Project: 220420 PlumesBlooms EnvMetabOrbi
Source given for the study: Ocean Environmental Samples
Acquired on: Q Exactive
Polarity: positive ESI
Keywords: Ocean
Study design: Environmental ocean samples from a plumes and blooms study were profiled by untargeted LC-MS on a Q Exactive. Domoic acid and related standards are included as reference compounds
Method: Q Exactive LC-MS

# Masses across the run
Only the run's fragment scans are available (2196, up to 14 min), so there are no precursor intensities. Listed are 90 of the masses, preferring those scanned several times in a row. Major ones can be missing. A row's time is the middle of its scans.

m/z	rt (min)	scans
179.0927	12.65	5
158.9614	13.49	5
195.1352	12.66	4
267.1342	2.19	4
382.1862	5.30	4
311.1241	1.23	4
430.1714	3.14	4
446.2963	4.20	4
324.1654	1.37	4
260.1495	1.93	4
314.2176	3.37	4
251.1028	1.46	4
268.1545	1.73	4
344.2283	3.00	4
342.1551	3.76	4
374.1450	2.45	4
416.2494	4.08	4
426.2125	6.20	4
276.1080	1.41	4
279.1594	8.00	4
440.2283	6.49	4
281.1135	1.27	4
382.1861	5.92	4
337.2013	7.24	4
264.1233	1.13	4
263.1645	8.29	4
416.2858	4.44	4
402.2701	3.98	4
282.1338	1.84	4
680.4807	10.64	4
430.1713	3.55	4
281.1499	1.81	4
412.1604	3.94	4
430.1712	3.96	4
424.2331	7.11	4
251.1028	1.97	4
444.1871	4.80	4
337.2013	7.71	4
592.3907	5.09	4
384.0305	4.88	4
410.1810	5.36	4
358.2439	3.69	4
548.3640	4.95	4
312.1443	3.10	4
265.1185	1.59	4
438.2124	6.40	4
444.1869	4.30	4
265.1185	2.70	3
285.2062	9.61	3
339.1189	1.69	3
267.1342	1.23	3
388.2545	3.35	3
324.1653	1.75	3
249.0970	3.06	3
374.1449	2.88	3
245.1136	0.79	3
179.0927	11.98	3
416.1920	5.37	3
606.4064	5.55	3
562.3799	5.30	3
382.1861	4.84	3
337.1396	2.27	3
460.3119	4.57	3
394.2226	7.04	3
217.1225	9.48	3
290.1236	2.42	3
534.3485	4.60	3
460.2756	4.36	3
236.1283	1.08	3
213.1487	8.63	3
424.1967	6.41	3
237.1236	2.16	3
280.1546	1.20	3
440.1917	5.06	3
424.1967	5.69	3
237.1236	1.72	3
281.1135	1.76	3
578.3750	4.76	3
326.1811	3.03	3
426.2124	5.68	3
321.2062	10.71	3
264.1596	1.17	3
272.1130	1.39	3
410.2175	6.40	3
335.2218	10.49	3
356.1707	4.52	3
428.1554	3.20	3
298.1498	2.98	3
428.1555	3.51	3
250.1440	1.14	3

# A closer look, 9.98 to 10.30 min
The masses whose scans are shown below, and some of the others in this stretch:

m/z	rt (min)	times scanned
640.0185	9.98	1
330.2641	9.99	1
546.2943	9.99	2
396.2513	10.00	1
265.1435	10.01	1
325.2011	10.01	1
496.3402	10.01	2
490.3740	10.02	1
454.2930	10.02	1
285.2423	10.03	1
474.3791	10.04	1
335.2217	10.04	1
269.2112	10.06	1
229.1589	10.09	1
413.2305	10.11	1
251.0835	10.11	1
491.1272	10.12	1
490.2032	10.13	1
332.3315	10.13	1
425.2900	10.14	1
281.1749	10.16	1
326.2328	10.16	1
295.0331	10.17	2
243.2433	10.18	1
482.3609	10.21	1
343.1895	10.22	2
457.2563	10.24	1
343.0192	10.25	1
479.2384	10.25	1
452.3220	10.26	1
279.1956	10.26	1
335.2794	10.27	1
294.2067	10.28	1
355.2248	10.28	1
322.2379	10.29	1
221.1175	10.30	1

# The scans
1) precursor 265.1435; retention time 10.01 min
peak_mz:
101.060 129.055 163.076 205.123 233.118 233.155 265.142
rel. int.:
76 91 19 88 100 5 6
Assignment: C15H21O4+; most likely C15H20O4 as [M+H]+. No structure assigned. Confidence 0.99.

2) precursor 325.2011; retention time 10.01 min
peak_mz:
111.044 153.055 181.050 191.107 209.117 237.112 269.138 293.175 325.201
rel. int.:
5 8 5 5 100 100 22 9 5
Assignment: Ion formula probably C18H29O5+. Confidence 0.84.

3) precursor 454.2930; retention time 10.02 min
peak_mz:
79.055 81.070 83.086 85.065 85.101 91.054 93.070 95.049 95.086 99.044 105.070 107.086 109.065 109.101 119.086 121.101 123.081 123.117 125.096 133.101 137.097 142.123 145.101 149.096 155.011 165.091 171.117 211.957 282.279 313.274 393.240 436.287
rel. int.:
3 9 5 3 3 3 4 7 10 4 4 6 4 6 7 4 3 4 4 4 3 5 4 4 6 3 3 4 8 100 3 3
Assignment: [M+H]+ of LPE 16:0, C21H44NO7P (rule-based lipid annotation).

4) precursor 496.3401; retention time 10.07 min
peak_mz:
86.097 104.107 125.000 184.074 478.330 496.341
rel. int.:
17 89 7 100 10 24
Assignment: Level 3: LPC 16:0 | C24H50NO7P | [M+H]+.

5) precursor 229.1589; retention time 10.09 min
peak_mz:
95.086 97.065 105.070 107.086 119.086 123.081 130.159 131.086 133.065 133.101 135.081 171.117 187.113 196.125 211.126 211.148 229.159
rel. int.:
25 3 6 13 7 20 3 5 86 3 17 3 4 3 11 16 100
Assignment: The ion is C16H21O+. Confidence 0.99.

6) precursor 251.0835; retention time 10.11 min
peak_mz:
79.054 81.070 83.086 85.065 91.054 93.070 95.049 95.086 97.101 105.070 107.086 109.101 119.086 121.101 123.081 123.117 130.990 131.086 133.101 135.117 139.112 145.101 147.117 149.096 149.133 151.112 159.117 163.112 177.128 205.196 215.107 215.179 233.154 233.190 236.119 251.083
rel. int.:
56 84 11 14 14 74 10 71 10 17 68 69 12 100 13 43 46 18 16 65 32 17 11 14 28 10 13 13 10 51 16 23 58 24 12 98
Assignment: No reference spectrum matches. Tentative formulas, best first: C14H16ClO2+, score 0.70. Mass differences fit HCl to 215.107. Small ions: 121.101 C9H13+, 109.101 C8H13+, 95.086 C7H11+, 93.070 C7H9+, 81.070 C6H9+.

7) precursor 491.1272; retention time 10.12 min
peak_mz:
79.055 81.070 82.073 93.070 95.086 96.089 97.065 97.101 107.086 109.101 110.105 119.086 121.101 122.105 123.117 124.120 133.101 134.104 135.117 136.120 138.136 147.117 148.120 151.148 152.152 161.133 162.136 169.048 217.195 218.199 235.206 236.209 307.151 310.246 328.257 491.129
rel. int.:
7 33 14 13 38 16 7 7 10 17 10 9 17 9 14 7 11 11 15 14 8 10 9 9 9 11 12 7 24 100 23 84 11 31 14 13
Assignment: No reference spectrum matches. No confident formula. Small ions: 135.117 C10H15+, 121.101 C9H13+, 109.101 C8H13+, 95.086 C7H11+, 81.070 C6H9+.

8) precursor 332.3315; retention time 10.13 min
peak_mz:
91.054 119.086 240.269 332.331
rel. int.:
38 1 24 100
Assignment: [M]+ of C23H42N: Benzyl-dimethyl-tetradecylammonium, CCCCCCCCCCCCCC[N+](C)(C)Cc1ccccc1, or an isomer much like it. Confidence 0.99. Class: Benzene and substituted derivatives.

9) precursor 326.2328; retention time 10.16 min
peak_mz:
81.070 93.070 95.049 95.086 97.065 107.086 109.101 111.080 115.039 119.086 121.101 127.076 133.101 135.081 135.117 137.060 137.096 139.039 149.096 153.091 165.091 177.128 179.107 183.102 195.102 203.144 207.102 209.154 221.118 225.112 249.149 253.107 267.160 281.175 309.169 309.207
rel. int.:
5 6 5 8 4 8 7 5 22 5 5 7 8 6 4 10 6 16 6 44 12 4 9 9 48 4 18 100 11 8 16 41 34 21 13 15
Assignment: C18H32NO4+; most likely C18H28O4 as [M+NH4]+. No structure assigned. Confidence 0.90.

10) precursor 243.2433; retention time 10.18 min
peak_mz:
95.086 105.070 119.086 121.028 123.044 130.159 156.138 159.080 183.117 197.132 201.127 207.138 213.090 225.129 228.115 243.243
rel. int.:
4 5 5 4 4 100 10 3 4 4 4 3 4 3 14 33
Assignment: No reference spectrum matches. Tentative formulas, best first: C14H31N2O+, score 0.28. Small ions: 156.138 C9H18NO+, 130.159 C8H20N+.

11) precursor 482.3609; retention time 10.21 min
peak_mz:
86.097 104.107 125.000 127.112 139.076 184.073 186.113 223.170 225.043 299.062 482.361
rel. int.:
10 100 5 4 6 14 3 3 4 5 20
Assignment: Likely the lipid LPC O-16:0 (C24H52NO6P, [M+H]+). Confidence 0.79.

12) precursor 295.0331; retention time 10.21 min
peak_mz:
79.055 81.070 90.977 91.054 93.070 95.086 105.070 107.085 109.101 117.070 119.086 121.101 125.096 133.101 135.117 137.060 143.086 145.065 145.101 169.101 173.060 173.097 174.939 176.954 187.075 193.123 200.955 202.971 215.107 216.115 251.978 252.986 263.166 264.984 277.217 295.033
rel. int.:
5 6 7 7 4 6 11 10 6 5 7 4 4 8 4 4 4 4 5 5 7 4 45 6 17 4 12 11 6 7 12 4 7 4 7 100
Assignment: Ion formula probably C14H16BrO2+. Confidence 0.54.

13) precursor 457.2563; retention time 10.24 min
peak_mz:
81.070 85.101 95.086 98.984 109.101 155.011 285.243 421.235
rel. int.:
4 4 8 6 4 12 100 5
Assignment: Likely the lipid LPG 14:0 (C20H41O9P, [M+H]+). Confidence 0.85.

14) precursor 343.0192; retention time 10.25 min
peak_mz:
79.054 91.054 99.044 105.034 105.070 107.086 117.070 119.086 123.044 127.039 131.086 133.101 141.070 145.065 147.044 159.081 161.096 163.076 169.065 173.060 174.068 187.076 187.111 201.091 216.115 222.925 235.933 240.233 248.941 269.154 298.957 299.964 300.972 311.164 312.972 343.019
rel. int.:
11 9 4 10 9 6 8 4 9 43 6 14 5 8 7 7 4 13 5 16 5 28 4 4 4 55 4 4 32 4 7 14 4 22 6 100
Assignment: Probably not a sample metabolite as such: calcium adduct ion, CaC9H14NO9Na+. Confidence 0.52.

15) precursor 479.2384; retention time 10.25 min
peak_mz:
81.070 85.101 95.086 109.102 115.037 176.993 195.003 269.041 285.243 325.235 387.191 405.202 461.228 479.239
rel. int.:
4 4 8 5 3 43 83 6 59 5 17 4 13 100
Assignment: Comes out with scan 13, and together they fit one molecule, C20H41O9P, as [M+H]+ there and [M+Na]+ here. Likely the lipid LPG 14:0 (C20H41O9P, [M+Na]+). Confidence 0.90.

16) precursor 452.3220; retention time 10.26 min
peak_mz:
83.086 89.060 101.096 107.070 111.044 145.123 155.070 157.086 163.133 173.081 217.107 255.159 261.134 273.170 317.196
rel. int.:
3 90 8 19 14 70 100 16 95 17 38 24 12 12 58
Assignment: Likely Bis[2-(2-butoxyethoxy)ethyl] hexandioate, CCCCOCCOCCOC(=O)CCCCC(=O)OCCOCCOCCCC (C22H42O8, [M+NH4]+). Confidence 0.71.
Chance of each structure for C22H42O8 [M+NH4]+: Bis[2-(2-butoxyethoxy)ethyl] hexandioate, CCCCOCCOCCOC(=O)CCCCC(=O)OCCOCCOCCCC, p=71%; bis[2-(2-butoxyethoxy)ethyl] 2-propylpropanedioate, CCCCOCCOCCOC(=O)C(CCC)C(=O)OCCOCCOCCCC, p=3%; something else, p=26%

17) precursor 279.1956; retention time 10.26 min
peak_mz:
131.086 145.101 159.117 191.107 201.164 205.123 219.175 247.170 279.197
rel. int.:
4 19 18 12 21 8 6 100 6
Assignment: The ion is C17H27O3+. Confidence 1.00.

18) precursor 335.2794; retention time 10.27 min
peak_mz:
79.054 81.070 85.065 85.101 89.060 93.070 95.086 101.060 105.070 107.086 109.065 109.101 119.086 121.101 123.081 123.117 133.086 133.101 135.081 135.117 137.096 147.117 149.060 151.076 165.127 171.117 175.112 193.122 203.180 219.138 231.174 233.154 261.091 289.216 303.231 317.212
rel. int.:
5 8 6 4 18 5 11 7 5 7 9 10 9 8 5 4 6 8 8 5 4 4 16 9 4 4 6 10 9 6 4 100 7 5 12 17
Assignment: The ion is C18H39O5+. This scan alone may not settle the call. Some main peaks are unassigned, so the spectrum may be mixed.

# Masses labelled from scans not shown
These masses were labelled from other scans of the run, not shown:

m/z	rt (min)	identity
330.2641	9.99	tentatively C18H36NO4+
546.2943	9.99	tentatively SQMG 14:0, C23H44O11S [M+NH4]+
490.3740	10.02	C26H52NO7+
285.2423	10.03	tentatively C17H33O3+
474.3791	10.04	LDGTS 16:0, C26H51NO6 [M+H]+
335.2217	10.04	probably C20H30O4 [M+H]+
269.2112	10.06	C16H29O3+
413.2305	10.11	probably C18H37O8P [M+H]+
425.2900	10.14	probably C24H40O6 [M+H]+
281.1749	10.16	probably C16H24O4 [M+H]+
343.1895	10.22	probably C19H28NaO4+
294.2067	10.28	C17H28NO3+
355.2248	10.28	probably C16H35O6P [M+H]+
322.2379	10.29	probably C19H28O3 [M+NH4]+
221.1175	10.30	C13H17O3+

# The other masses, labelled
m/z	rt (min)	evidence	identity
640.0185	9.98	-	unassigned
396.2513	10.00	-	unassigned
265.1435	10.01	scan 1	probably C15H20O4 [M+H]+
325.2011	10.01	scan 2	tentatively C18H29O5+
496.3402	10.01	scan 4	LPC 16:0, C24H50NO7P [M+H]+
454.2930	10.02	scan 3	LPE 16:0, C21H44NO7P [M+H]+
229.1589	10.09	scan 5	C16H21O+
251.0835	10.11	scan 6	unassigned
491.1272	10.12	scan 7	unassigned
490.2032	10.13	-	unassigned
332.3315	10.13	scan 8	Benzyl-dimethyl-tetradecylammonium or an isomer, C23H42N [M]+, usually a lab contaminant
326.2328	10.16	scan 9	probably C18H28O4 [M+NH4]+
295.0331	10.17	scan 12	tentatively C14H16BrO2+
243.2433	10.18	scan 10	unassigned
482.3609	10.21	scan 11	likely LPC O-16:0, C24H52NO6P [M+H]+
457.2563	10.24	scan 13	likely LPG 14:0, C20H41O9P [M+H]+
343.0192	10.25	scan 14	probably a calcium adduct ion
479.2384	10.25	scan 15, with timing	probably [M+Na]+ of the molecule that gives 457.2563 (likely LPG 14:0)
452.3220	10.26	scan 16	likely Bis[2-(2-butoxyethoxy)ethyl] hexandioate, C22H42O8 [M+NH4]+, usually a lab contaminant
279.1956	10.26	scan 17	C17H27O3+
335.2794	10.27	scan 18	probably C18H39O5+ (the spectrum may be mixed)

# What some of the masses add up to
- At 10.24 min, 2 masses probably come from one molecule, likely LPG 14:0 (C20H41O9P): 457.2563 [M+H]+ and 479.2384 [M+Na]+.